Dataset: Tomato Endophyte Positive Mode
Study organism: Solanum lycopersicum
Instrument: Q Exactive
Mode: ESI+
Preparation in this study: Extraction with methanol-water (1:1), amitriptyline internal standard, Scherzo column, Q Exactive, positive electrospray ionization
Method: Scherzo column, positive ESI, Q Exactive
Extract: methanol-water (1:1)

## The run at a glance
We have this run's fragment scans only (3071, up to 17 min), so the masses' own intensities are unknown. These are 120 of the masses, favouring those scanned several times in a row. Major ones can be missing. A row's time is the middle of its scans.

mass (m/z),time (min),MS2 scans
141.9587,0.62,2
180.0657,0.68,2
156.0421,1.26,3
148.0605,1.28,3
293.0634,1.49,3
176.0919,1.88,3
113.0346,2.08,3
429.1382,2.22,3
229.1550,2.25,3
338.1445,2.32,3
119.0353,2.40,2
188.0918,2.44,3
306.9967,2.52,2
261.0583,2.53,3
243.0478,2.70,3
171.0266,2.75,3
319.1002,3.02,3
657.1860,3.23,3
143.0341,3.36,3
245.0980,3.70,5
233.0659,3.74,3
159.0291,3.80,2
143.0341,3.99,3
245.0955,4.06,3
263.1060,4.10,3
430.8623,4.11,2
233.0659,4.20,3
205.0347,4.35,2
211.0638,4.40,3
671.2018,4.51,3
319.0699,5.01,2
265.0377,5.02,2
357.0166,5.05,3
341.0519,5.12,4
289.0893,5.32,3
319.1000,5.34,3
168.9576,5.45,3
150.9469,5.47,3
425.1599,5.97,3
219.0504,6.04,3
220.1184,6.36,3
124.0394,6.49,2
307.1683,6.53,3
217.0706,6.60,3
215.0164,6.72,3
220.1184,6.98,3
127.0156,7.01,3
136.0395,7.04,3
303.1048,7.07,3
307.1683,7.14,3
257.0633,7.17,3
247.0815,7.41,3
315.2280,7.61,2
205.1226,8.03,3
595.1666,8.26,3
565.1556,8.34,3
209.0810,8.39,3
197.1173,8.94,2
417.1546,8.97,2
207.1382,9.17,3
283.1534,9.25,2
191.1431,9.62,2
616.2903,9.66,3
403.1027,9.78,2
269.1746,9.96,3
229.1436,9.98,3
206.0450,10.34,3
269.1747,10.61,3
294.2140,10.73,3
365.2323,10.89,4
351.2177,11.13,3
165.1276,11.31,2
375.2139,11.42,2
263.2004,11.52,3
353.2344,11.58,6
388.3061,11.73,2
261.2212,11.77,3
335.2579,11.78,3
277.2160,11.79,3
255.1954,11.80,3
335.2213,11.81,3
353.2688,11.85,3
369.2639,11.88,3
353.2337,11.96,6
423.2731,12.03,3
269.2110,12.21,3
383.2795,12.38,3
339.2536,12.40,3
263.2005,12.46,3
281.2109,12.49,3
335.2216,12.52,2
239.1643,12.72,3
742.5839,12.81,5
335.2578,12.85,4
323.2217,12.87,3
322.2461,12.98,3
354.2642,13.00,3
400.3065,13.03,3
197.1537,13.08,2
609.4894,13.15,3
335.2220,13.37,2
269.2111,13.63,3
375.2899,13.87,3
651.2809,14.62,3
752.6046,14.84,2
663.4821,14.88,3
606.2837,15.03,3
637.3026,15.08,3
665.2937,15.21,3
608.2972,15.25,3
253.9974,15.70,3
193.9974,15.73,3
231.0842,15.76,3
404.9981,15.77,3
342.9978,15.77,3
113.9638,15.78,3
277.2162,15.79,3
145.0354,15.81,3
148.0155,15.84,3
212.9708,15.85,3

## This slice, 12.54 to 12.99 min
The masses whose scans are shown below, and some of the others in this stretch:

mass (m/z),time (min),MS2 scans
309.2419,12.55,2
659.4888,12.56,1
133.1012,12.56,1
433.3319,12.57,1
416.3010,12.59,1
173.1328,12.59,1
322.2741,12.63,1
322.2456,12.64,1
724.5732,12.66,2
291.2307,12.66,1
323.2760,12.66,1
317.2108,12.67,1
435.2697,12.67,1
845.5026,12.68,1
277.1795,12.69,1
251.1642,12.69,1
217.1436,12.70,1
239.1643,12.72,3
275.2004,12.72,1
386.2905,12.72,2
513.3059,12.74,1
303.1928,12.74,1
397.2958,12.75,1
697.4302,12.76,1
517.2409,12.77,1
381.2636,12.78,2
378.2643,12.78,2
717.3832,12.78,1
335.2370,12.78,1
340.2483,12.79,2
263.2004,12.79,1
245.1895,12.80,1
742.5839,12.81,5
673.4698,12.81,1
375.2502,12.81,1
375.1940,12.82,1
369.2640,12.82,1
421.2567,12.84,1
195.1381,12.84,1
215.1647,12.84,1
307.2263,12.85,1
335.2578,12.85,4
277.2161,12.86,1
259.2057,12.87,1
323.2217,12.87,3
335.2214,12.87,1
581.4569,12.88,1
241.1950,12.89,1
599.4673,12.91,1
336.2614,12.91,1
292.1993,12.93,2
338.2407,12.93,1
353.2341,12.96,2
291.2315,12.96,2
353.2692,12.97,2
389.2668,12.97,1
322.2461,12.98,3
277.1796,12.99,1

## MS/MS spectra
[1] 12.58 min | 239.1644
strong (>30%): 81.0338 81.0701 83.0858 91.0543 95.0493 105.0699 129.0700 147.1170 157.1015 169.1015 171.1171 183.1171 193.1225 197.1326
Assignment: Ion formula C14H23O3+; adduct and structure open.
Peak assignments: 81.0338 = C5H5O+ (loss of C9H18O2); 81.0701 = C6H9+ (loss of C8H14O3); 83.0858 = C6H11+ (loss of C8H12O3); 91.0543 = C7H7+ (loss of C7H16O3); 95.0493 = C6H7O+ (loss of C8H16O2); 105.0699 = C8H9+ (loss of C6H14O3); 129.0700 = C10H9+; 147.1170 = C11H15+ (loss of C3H8O3); 157.1015 = C12H13+; 169.1015 = C13H13+; 171.1171 = C13H15+; 193.1225 = C12H17O2+ (loss of C2H6O)

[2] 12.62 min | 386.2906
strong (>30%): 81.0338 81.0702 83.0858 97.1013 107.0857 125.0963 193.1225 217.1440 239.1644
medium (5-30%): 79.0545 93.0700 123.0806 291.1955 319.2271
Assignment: Likely formula C21H36O5 ([M+NH4]+, ion C21H40NO5+).
Peak assignments: 79.0545 = C6H7+; 81.0338 = C5H5O+; 81.0702 = C6H9+; 83.0858 = C6H11+; 93.0700 = C7H9+; 97.1013 = C7H13+; 107.0857 = C8H11+; 123.0806 = C8H11O+; 125.0963 = C8H13O+; 193.1225 = C12H17O2+; 217.1440 = C11H21O4+ (loss of C10H19NO); 239.1644 = C14H23O3+ (loss of C7H17NO2); 291.1955 = C18H27O3+; 319.2271 = C20H31O3+

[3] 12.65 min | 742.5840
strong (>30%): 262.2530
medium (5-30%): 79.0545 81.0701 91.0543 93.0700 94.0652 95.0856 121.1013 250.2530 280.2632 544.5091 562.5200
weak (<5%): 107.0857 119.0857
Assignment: Likely formula C42H79NO9 ([M+H]+, ion C42H80NO9+). Likely class: Sphingolipids.
Peak assignments: 79.0545 = C6H7+; 81.0701 = C6H9+; 91.0543 = C7H7+; 93.0700 = C7H9+; 94.0652 = C6H8N+; 95.0856 = C7H11+; 107.0857 = C8H11+; 119.0857 = C9H11+; 250.2530 = C17H32N+; 262.2530 = C18H32N+; 280.2632 = C18H34NO+; 544.5091 = C36H66NO2+ (loss of C6H14O7); 562.5200 = C36H68NO3+ (loss of C6H12O6)

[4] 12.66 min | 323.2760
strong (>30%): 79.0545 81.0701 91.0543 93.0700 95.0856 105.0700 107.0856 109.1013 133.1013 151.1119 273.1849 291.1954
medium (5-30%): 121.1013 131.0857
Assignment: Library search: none. Formula: undetermined. Low-mass fragments fit 109.1013 C8H13+, 107.0856 C8H11+, 105.0700 C8H9+, 95.0856 C7H11+, 93.0700 C7H9+, 91.0543 C7H7+, 81.0701 C6H9+, 79.0545 C6H7+. Commonly read as 91.0543 (benzyl or tropylium), though other structures fit.

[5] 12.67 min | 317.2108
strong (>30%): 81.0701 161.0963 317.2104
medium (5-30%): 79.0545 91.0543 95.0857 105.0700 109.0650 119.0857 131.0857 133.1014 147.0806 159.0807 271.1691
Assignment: Ion formula C20H29O3+; adduct and structure open.
Peak assignments: 79.0545 = C6H7+; 81.0701 = C6H9+; 91.0543 = C7H7+; 95.0857 = C7H11+; 105.0700 = C8H9+; 109.0650 = C7H9O+; 119.0857 = C9H11+ (loss of C11H18O3); 131.0857 = C10H11+ (loss of C10H18O3); 133.1014 = C10H13+ (loss of C10H16O3); 147.0806 = C10H11O+ (loss of C10H18O2); 159.0807 = C11H11O+ (loss of C9H18O2); 161.0963 = C11H13O+ (loss of C9H16O2); 271.1691 = C18H23O2+ (loss of C2H6O); 317.2104 = precursor

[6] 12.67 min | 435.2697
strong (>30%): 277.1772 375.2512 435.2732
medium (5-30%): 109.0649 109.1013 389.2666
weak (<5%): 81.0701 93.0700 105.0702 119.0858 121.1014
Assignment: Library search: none. Formula candidates: C20H39N2O8+, score 0.82. Top candidate: [M+H]+ of C20H38N2O8. Assuming C20H39N2O8+: assigned ions: 389.2666 C19H37N2O6+, 375.2512 C18H35N2O6+, 277.1772 C12H25N2O5+, 119.0858 C9H11+, 109.1013 C8H13+, 109.0649 C7H9O+, 105.0702 C8H9+, 93.0700 C7H9+, 81.0701 C6H9+.

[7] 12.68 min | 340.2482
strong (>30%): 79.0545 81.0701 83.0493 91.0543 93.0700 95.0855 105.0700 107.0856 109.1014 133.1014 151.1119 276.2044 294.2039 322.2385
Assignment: Ion formula C19H34NO4+; adduct and structure open.
Peak assignments: 79.0545 = C6H7+; 81.0701 = C6H9+; 83.0493 = C5H7O+; 91.0543 = C7H7+; 93.0700 = C7H9+; 95.0855 = C7H11+; 105.0700 = C8H9+; 107.0856 = C8H11+; 109.1014 = C8H13+; 133.1014 = C10H13+; 151.1119 = C10H15O+ (loss of C9H19NO3); 322.2385 = C19H32NO3+ (loss of H2O)

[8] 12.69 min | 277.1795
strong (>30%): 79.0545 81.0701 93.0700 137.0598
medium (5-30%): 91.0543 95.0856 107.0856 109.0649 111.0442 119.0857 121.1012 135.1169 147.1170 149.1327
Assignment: Ion formula C17H25O3+; adduct and structure open.
Peak assignments: 79.0545 = C6H7+ (loss of C11H18O3); 81.0701 = C6H9+ (loss of C11H16O3); 91.0543 = C7H7+ (loss of C10H18O3); 93.0700 = C7H9+ (loss of C10H16O3); 95.0856 = C7H11+ (loss of C10H14O3); 107.0856 = C8H11+ (loss of C9H14O3); 109.0649 = C7H9O+ (loss of C10H16O2); 111.0442 = C6H7O2+ (loss of C11H18O); 119.0857 = C9H11+ (loss of C8H14O3); 135.1169 = C10H15+ (loss of C7H10O3); 137.0598 = C8H9O2+ (loss of C9H16O); 147.1170 = C11H15+ (loss of C6H10O3); 149.1327 = C11H17+ (loss of C6H8O3)

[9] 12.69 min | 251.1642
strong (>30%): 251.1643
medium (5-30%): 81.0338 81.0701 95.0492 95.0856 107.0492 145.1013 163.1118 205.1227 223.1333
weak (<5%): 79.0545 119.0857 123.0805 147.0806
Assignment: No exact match. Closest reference: FA 18:3;O2 ([M+H-H2O]+ 293.2111), shifted by -42.0470 (-C3H6). That gives C15H23O3+. The formula is firmer than the structure.
Peak assignments: 79.0545 = C6H7+ (loss of C9H16O3); 81.0338 = C5H5O+ (loss of C10H18O2); 81.0701 = C6H9+ (loss of C9H14O3); 95.0492 = C6H7O+ (loss of C9H16O2); 95.0856 = C7H11+ (loss of C8H12O3); 107.0492 = C7H7O+ (loss of C8H16O2); 119.0857 = C9H11+ (loss of C6H12O3); 123.0805 = C8H11O+ (loss of C7H12O2); 145.1013 = C11H13+ (loss of C4H10O3); 147.0806 = C10H11O+ (loss of C5H12O2); 163.1118 = C11H15O+ (loss of C4H8O2); 205.1227 = C13H17O2+ (loss of C2H6O); 223.1333 = C13H19O3+ (loss of C2H4); 251.1643 = precursor

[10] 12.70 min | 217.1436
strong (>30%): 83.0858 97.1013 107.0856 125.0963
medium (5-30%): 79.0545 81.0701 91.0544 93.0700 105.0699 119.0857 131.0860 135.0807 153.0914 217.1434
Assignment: Tentatively the lipid MG 8:0;O (C11H22O5, [M+H-H2O]+).
Peak assignments: 79.0545 = C6H7+; 81.0701 = C6H9+ (loss of C5H12O4); 83.0858 = C6H11+ (loss of C5H10O4); 91.0544 = C7H7+; 93.0700 = C7H9+; 97.1013 = C7H13+ (loss of C4H8O4); 105.0699 = C8H9+; 107.0856 = C8H11+; 119.0857 = C9H11+; 125.0963 = C8H13O+ (loss of C3H8O3); 131.0860 = C10H11+; 135.0807 = C9H11O+; 153.0914 = C9H13O2+; 217.1434 = precursor

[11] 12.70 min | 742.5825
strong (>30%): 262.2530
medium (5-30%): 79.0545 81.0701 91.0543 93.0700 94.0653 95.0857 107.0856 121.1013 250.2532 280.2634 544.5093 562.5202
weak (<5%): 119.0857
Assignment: Likely formula C42H79NO9 ([M+H]+, ion C42H80NO9+). Likely class: Sphingolipids.
Peak assignments: 79.0545 = C6H7+; 81.0701 = C6H9+; 91.0543 = C7H7+; 93.0700 = C7H9+; 94.0653 = C6H8N+; 95.0857 = C7H11+; 107.0856 = C8H11+; 119.0857 = C9H11+; 250.2532 = C17H32N+; 262.2530 = C18H32N+; 280.2634 = C18H34NO+; 544.5093 = C36H66NO2+ (loss of C6H14O7); 562.5202 = C36H68NO3+ (loss of C6H12O6)

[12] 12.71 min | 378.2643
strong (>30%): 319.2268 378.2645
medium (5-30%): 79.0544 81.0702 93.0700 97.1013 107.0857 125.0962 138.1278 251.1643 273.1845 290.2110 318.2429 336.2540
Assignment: Ion formula C22H36NO4+; adduct and structure open.
Peak assignments: 79.0544 = C6H7+; 81.0702 = C6H9+; 93.0700 = C7H9+; 97.1013 = C7H13+; 107.0857 = C8H11+; 125.0962 = C8H13O+; 138.1278 = C9H16N+; 251.1643 = C15H23O3+ (loss of C7H13NO); 273.1845 = C18H25O2+ (loss of C4H11NO2); 290.2110 = C18H28NO2+ (loss of C4H8O2); 318.2429 = C20H32NO2+ (loss of C2H4O2); 319.2268 = C20H31O3+ (loss of C2H5NO); 336.2540 = C20H34NO3+ (loss of C2H2O); 378.2645 = precursor

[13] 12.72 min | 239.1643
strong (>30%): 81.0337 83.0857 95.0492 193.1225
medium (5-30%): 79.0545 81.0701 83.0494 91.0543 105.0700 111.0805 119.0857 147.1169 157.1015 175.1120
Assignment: Likely formula C14H22O3 ([M+H]+, ion C14H23O3+).
Peak assignments: 79.0545 = C6H7+ (loss of C8H16O3); 81.0337 = C5H5O+ (loss of C9H18O2); 81.0701 = C6H9+ (loss of C8H14O3); 83.0494 = C5H7O+ (loss of C9H16O2); 83.0857 = C6H11+ (loss of C8H12O3); 91.0543 = C7H7+ (loss of C7H16O3); 95.0492 = C6H7O+ (loss of C8H16O2); 105.0700 = C8H9+ (loss of C6H14O3); 111.0805 = C7H11O+ (loss of C7H12O2); 119.0857 = C9H11+ (loss of C5H12O3); 147.1169 = C11H15+ (loss of C3H8O3); 157.1015 = C12H13+; 175.1120 = C12H15O+; 193.1225 = C12H17O2+ (loss of C2H6O)
Possible structures for C14H22O3 [M+H]+ (probability): CCOC(=O)CCCCCCCc1ccco1 (in silico) (0.13); ethyl 7-(2-oxocyclopent-3-en-1-yl)heptanoate, CCOC(=O)CCCCCCC1CC=CC1=O (0.03); not listed (0.84)

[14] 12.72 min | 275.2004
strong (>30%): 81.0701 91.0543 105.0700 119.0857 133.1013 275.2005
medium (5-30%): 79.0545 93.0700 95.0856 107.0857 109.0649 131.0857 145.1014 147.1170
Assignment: Ion formula C18H27O2+; adduct and structure open. Likely class: Fatty Acyls.
Peak assignments: 79.0545 = C6H7+ (loss of C12H20O2); 81.0701 = C6H9+ (loss of C12H18O2); 91.0543 = C7H7+ (loss of C11H20O2); 93.0700 = C7H9+ (loss of C11H18O2); 95.0856 = C7H11+ (loss of C11H16O2); 105.0700 = C8H9+ (loss of C10H18O2); 107.0857 = C8H11+ (loss of C10H16O2); 109.0649 = C7H9O+ (loss of C11H18O); 119.0857 = C9H11+ (loss of C9H16O2); 131.0857 = C10H11+ (loss of C8H16O2); 133.1013 = C10H13+ (loss of C8H14O2); 145.1014 = C11H13+ (loss of C7H14O2); 147.1170 = C11H15+ (loss of C7H12O2); 275.2005 = precursor

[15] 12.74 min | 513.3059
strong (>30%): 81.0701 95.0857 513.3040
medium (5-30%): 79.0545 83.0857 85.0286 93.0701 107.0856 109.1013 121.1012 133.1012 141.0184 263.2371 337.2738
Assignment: [M+H-H2O]+ of C27H46O10; a weak lead is CCCCCCCCC=CCCCCCCCC(=O)OCC(O)COC(=O)CC(O)(CC(=O)O)C(=O)O or something close to it.
Peak assignments: 79.0545 = C6H7+; 81.0701 = C6H9+; 83.0857 = C6H11+; 85.0286 = C4H5O2+; 93.0701 = C7H9+; 95.0857 = C7H11+; 107.0856 = C8H11+; 109.1013 = C8H13+; 133.1012 = C10H13+; 141.0184 = C6H5O4+; 263.2371 = C18H31O+; 337.2738 = C21H37O3+ (loss of C6H8O6); 513.3040 = precursor

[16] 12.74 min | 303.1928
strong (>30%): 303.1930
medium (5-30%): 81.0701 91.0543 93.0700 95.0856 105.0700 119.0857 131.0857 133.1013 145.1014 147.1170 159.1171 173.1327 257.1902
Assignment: Likely formula C17H28O3 ([M+Na]+, ion C17H28NaO3+).
Peak assignments: 81.0701 = C6H9+; 91.0543 = C7H7+; 93.0700 = C7H9+; 95.0856 = C7H11+; 105.0700 = C8H9+ (loss of C9H19NaO3); 119.0857 = C9H11+ (loss of C8H17NaO3); 131.0857 = C10H11+; 133.1013 = C10H13+ (loss of C7H15NaO3); 145.1014 = C11H13+; 147.1170 = C11H15+ (loss of C6H13NaO3); 159.1171 = C12H15+; 173.1327 = C13H17+; 303.1930 = precursor

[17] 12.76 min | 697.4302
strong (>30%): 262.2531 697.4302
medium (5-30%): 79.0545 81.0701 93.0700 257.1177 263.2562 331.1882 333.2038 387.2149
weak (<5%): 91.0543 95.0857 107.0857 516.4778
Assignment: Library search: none. Formula: undetermined. Low-mass fragments fit 107.0857 C8H11+, 95.0857 C7H11+, 93.0700 C7H9+, 91.0543 C7H7+, 81.0701 C6H9+, 79.0545 C6H7+.

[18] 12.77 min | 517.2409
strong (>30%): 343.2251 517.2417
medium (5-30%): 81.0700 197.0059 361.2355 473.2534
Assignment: Likely formula C26H38O9 ([M+Na]+, ion C26H38NaO9+).
Peak assignments: 81.0700 = C6H9+; 197.0059 = C6H6NaO6+; 343.2251 = C20H32NaO3+ (loss of C6H6O6); 361.2355 = C20H34NaO4+ (loss of C6H4O5); 473.2534 = C25H38NaO7+ (loss of CO2); 517.2417 = precursor

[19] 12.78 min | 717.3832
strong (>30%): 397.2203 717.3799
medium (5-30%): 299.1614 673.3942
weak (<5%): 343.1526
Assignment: Ion formula probably C34H60NaO14+. The selected precursor is its M+2 isotope peak.

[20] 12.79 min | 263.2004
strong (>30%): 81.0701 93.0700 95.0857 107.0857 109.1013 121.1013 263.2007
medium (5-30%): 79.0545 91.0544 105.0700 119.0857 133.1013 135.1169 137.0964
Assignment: Elutes with scan 16, and together they fit one molecule, C17H28O3, as [M+Na]+ there and [M+H-H2O]+ here. That would make the ion C17H27O2+.
Peak assignments: 79.0545 = C6H7+ (loss of C11H20O2); 81.0701 = C6H9+ (loss of C11H18O2); 91.0544 = C7H7+ (loss of C10H20O2); 93.0700 = C7H9+ (loss of C10H18O2); 95.0857 = C7H11+ (loss of C10H16O2); 105.0700 = C8H9+ (loss of C9H18O2); 107.0857 = C8H11+ (loss of C9H16O2); 109.1013 = C8H13+ (loss of C9H14O2); 119.0857 = C9H11+ (loss of C8H16O2); 133.1013 = C10H13+ (loss of C7H14O2); 135.1169 = C10H15+ (loss of C7H12O2); 137.0964 = C9H13O+ (loss of C8H14O); 263.2007 = precursor

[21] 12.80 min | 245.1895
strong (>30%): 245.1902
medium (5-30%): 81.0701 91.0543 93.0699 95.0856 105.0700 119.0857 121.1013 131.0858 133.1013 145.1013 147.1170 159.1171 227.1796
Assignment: Comes out with scan 16, and together they fit one molecule, C17H28O3, as [M+Na]+ there and [M+H-2H2O]+ here. That would make the ion C17H25O+.
Peak assignments: 81.0701 = C6H9+ (loss of C11H16O); 91.0543 = C7H7+ (loss of C10H18O); 93.0699 = C7H9+ (loss of C10H16O); 95.0856 = C7H11+ (loss of C10H14O); 105.0700 = C8H9+ (loss of C9H16O); 119.0857 = C9H11+ (loss of C8H14O); 131.0858 = C10H11+ (loss of C7H14O); 133.1013 = C10H13+ (loss of C7H12O); 145.1013 = C11H13+ (loss of C6H12O); 147.1170 = C11H15+ (loss of C6H10O); 159.1171 = C12H15+ (loss of C5H10O); 227.1796 = C17H23+ (loss of H2O); 245.1902 = precursor

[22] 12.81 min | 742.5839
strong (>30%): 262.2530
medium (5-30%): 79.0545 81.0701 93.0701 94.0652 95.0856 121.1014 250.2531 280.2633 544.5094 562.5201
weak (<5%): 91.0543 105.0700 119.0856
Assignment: Likely formula C42H79NO9 ([M+H]+, ion C42H80NO9+). Likely class: Sphingolipids.
Peak assignments: 79.0545 = C6H7+; 81.0701 = C6H9+; 91.0543 = C7H7+; 93.0701 = C7H9+; 94.0652 = C6H8N+; 95.0856 = C7H11+; 105.0700 = C8H9+; 119.0856 = C9H11+; 250.2531 = C17H32N+; 262.2530 = C18H32N+; 280.2633 = C18H34NO+; 544.5094 = C36H66NO2+ (loss of C6H14O7); 562.5201 = C36H68NO3+ (loss of C6H12O6)

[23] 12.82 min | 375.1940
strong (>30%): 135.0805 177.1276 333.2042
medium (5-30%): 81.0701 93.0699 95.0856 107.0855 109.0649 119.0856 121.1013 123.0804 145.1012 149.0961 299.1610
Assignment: Likely formula C20H32O4 ([M+K]+, ion C20H32KO4+). This ion alone may not settle the call.
Peak assignments: 81.0701 = C6H9+; 93.0699 = C7H9+; 95.0856 = C7H11+; 107.0855 = C8H11+; 109.0649 = C7H9O+; 119.0856 = C9H11+; 123.0804 = C8H11O+; 135.0805 = C9H11O+; 145.1012 = C11H13+; 149.0961 = C10H13O+; 177.1276 = C12H17O+ (loss of C8H15KO3); 299.1610 = C14H28KO4+ (loss of C6H4)

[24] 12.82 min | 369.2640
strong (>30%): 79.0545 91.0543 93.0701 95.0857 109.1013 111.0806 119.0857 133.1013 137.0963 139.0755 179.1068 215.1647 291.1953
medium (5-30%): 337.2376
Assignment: Likely formula C21H36O5 ([M+H]+, ion C21H37O5+).
Peak assignments: 79.0545 = C6H7+; 91.0543 = C7H7+; 93.0701 = C7H9+; 95.0857 = C7H11+; 109.1013 = C8H13+; 111.0806 = C7H11O+; 119.0857 = C9H11+; 133.1013 = C10H13+; 137.0963 = C9H13O+; 139.0755 = C8H11O2+; 179.1068 = C11H15O2+ (loss of C10H22O3); 215.1647 = C12H23O3+ (loss of C9H14O2); 291.1953 = C18H27O3+; 337.2376 = C20H33O4+ (loss of CH4O)

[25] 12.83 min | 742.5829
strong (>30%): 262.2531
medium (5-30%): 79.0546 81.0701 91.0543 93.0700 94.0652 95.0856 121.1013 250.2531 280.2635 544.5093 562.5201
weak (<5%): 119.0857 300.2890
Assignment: Likely formula C42H79NO9 ([M+H]+, ion C42H80NO9+). Likely class: Sphingolipids.
Peak assignments: 79.0546 = C6H7+; 81.0701 = C6H9+; 91.0543 = C7H7+; 93.0700 = C7H9+; 94.0652 = C6H8N+; 95.0856 = C7H11+; 119.0857 = C9H11+; 250.2531 = C17H32N+; 262.2531 = C18H32N+; 280.2635 = C18H34NO+; 300.2890 = C18H38NO2+; 544.5093 = C36H66NO2+ (loss of C6H14O7); 562.5201 = C36H68NO3+ (loss of C6H12O6)

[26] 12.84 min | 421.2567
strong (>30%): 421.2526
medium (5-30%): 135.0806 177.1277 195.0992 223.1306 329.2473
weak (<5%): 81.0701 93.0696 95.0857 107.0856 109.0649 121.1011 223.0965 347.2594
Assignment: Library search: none. Formula candidates: C22H38NaO6+, score 0.16. Low-mass fragments fit 135.0806 C9H11O+, 109.0649 C7H9O+, 107.0856 C8H11+, 95.0857 C7H11+, 93.0696 C7H9+, 81.0701 C6H9+.

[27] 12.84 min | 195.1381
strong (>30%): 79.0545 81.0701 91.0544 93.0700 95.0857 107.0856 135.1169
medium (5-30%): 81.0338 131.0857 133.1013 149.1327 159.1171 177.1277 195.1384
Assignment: Ion formula C12H19O2+; adduct and structure open. Possibly formed in the source.
Peak assignments: 79.0545 = C6H7+ (loss of C6H12O2); 81.0338 = C5H5O+ (loss of C7H14O); 81.0701 = C6H9+ (loss of C6H10O2); 91.0544 = C7H7+ (loss of C5H12O2); 93.0700 = C7H9+ (loss of C5H10O2); 95.0857 = C7H11+ (loss of C5H8O2); 107.0856 = C8H11+ (loss of C4H8O2); 131.0857 = C10H11+; 133.1013 = C10H13+ (loss of C2H6O2); 135.1169 = C10H15+ (loss of C2H4O2); 149.1327 = C11H17+ (loss of CH2O2); 159.1171 = C12H15+ (loss of 2 H2O); 177.1277 = C12H17O+ (loss of H2O); 195.1384 = precursor

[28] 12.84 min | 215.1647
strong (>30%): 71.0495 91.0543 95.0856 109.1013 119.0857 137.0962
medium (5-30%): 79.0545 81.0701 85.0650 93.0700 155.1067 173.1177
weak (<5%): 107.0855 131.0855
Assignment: Likely formula C12H22O3 ([M+H]+, ion C12H23O3+).
Peak assignments: 71.0495 = C4H7O+ (loss of C8H16O2); 79.0545 = C6H7+; 81.0701 = C6H9+ (loss of C6H14O3); 85.0650 = C5H9O+ (loss of C7H14O2); 91.0543 = C7H7+; 93.0700 = C7H9+; 95.0856 = C7H11+ (loss of C5H12O3); 107.0855 = C8H11+; 109.1013 = C8H13+ (loss of C4H10O3); 119.0857 = C9H11+; 131.0855 = C10H11+; 137.0962 = C9H13O+; 155.1067 = C9H15O2+ (loss of C3H8O); 173.1177 = C9H17O3+ (loss of C3H6)
Possible structures for C12H22O3 [M+H]+ (probability): propyl 9-oxononanoate, CCCOC(=O)CCCCCCCC=O (0.09); propyl 8-oxononanoate, CCCOC(=O)CCCCCCC(C)=O (0.05); not listed (0.86)

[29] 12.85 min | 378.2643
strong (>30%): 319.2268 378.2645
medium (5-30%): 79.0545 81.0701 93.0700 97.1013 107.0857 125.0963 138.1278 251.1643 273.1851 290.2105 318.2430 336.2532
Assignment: Ion formula C22H36NO4+; adduct and structure open.
Peak assignments: 79.0545 = C6H7+; 81.0701 = C6H9+; 93.0700 = C7H9+; 97.1013 = C7H13+; 107.0857 = C8H11+; 125.0963 = C8H13O+; 138.1278 = C9H16N+; 251.1643 = C15H23O3+ (loss of C7H13NO); 273.1851 = C18H25O2+ (loss of C4H11NO2); 290.2105 = C18H28NO2+ (loss of C4H8O2); 318.2430 = C20H32NO2+ (loss of C2H4O2); 319.2268 = C20H31O3+ (loss of C2H5NO); 336.2532 = C20H34NO3+ (loss of C2H2O); 378.2645 = precursor

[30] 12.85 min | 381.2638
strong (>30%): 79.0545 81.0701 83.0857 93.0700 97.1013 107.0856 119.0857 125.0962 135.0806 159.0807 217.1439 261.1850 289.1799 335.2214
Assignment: Ion formula C22H37O5+; adduct and structure open.
Peak assignments: 79.0545 = C6H7+; 81.0701 = C6H9+; 83.0857 = C6H11+; 93.0700 = C7H9+; 97.1013 = C7H13+; 107.0856 = C8H11+; 119.0857 = C9H11+; 125.0962 = C8H13O+; 135.0806 = C9H11O+; 159.0807 = C11H11O+; 217.1439 = C11H21O4+ (loss of C11H16O); 261.1850 = C17H25O2+ (loss of C5H12O3); 335.2214 = C20H31O4+ (loss of C2H6O)

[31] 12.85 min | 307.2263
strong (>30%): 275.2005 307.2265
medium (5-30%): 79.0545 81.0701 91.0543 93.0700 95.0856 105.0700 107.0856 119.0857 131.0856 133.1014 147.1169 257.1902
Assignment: Ion formula C19H31O3+; adduct and structure open.
Peak assignments: 79.0545 = C6H7+; 81.0701 = C6H9+; 91.0543 = C7H7+; 93.0700 = C7H9+; 95.0856 = C7H11+; 105.0700 = C8H9+; 107.0856 = C8H11+; 119.0857 = C9H11+ (loss of C10H20O3); 131.0856 = C10H11+ (loss of C9H20O3); 133.1014 = C10H13+ (loss of C9H18O3); 147.1169 = C11H15+ (loss of C8H16O3); 257.1902 = C18H25O+; 275.2005 = C18H27O2+ (loss of CH4O); 307.2265 = precursor

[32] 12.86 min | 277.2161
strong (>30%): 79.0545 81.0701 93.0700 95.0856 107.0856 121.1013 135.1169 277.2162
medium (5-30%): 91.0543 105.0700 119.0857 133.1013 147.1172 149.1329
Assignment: Ion formula C18H29O2+; adduct and structure open.
Peak assignments: 79.0545 = C6H7+ (loss of C12H22O2); 81.0701 = C6H9+ (loss of C12H20O2); 91.0543 = C7H7+ (loss of C11H22O2); 93.0700 = C7H9+ (loss of C11H20O2); 95.0856 = C7H11+ (loss of C11H18O2); 105.0700 = C8H9+ (loss of C10H20O2); 107.0856 = C8H11+ (loss of C10H18O2); 119.0857 = C9H11+ (loss of C9H18O2); 133.1013 = C10H13+ (loss of C8H16O2); 135.1169 = C10H15+ (loss of C8H14O2); 147.1172 = C11H15+ (loss of C7H14O2); 149.1329 = C11H17+ (loss of C7H12O2); 277.2162 = precursor

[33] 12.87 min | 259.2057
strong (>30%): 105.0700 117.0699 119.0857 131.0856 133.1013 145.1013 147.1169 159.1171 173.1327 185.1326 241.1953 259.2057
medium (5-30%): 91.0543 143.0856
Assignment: Ion formula C18H27O+; adduct and structure open.
Peak assignments: 91.0543 = C7H7+ (loss of C11H20O); 105.0700 = C8H9+ (loss of C10H18O); 117.0699 = C9H9+ (loss of C9H18O); 119.0857 = C9H11+ (loss of C9H16O); 131.0856 = C10H11+ (loss of C8H16O); 133.1013 = C10H13+ (loss of C8H14O); 143.0856 = C11H11+ (loss of C7H16O); 145.1013 = C11H13+ (loss of C7H14O); 147.1169 = C11H15+ (loss of C7H12O); 159.1171 = C12H15+ (loss of C6H12O); 173.1327 = C13H17+ (loss of C5H10O); 185.1326 = C14H17+ (loss of C4H10O); 241.1953 = C18H25+ (loss of H2O); 259.2057 = precursor

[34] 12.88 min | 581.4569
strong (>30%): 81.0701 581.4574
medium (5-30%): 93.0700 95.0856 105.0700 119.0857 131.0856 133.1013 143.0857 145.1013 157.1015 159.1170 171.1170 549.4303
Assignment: Ion formula C38H61O4+; adduct and structure open.
Peak assignments: 81.0701 = C6H9+; 93.0700 = C7H9+; 95.0856 = C7H11+; 105.0700 = C8H9+; 119.0857 = C9H11+; 131.0856 = C10H11+; 133.1013 = C10H13+; 143.0857 = C11H11+; 145.1013 = C11H13+; 157.1015 = C12H13+; 159.1170 = C12H15+; 171.1170 = C13H15+; 549.4303 = C37H57O3+ (loss of CH4O); 581.4574 = precursor

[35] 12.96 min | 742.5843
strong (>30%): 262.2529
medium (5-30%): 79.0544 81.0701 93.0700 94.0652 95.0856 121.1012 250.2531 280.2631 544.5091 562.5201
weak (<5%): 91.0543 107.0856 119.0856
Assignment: Likely formula C42H79NO9 ([M+H]+, ion C42H80NO9+). Likely class: Sphingolipids.
Peak assignments: 79.0544 = C6H7+; 81.0701 = C6H9+; 91.0543 = C7H7+; 93.0700 = C7H9+; 94.0652 = C6H8N+; 95.0856 = C7H11+; 107.0856 = C8H11+; 119.0856 = C9H11+; 250.2531 = C17H32N+; 262.2529 = C18H32N+; 280.2631 = C18H34NO+; 544.5091 = C36H66NO2+ (loss of C6H14O7); 562.5201 = C36H68NO3+ (loss of C6H12O6)

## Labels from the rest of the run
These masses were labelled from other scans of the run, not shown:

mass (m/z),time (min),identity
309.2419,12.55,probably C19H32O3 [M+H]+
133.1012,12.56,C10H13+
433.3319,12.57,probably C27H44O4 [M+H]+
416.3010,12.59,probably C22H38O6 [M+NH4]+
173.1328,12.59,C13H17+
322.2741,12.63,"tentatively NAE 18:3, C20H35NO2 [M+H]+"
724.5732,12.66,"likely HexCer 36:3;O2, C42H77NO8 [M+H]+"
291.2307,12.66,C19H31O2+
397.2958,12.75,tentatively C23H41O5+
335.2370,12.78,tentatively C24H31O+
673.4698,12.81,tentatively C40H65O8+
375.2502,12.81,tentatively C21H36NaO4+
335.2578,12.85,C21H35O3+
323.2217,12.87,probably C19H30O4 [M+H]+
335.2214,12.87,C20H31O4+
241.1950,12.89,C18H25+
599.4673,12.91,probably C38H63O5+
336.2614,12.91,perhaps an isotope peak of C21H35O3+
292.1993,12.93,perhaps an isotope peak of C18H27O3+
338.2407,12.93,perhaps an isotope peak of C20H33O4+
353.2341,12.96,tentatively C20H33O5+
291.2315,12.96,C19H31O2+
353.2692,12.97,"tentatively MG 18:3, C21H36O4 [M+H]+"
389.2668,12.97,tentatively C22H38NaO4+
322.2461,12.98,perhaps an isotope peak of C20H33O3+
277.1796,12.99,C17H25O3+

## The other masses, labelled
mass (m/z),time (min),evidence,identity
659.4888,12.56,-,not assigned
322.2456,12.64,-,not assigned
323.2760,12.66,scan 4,not assigned
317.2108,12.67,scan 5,C20H29O3+
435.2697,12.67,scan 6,not assigned
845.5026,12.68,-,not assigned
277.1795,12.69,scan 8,C17H25O3+
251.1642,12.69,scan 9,C15H23O3+
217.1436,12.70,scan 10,"tentatively MG 8:0;O, C11H22O5 [M+H-H2O]+"
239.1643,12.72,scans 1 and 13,probably C14H22O3 [M+H]+
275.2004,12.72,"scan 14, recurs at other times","C18H27O2+ (perhaps background, or a peak's tail)"
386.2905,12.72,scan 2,probably C21H36O5 [M+NH4]+
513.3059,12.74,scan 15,"tentatively CCCCCCCCC=CCCCCCCCC(=O)OCC(O)COC(=O)CC(O)(CC(=O)O)C(=O)O or an isomer, C27H46O10 [M+H-H2O]+"
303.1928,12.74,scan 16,probably C17H28O3 [M+Na]+
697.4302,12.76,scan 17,not assigned
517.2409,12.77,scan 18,probably C26H38O9 [M+Na]+
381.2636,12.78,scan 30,C22H37O5+
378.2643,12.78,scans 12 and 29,C22H36NO4+
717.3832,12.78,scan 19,perhaps an isotope peak of C34H60NaO14+
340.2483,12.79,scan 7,C19H34NO4+
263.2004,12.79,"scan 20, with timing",probably [M+H-H2O]+ of the molecule that gives 303.1928 (C17H28O3)
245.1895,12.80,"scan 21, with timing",probably [M+H-2H2O]+ of the molecule that gives 303.1928 (C17H28O3)
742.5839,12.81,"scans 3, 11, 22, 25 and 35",probably C42H79NO9 [M+H]+
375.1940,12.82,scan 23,probably C20H32O4 [M+K]+
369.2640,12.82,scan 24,probably C21H36O5 [M+H]+
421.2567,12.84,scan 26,not assigned
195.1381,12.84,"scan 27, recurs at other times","C12H19O2+ (perhaps background, or a peak's tail)"
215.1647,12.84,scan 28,probably C12H22O3 [M+H]+
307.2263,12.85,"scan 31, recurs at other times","C19H31O3+ (perhaps background, or a peak's tail)"
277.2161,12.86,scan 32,C18H29O2+
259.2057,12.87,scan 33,C18H27O+
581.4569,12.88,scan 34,C38H61O4+

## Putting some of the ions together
- At 12.74 min, 3 masses probably come from one molecule, C17H28O3: 303.1928 [M+Na]+, 263.2004 [M+H-H2O]+ and 245.1895 [M+H-2H2O]+.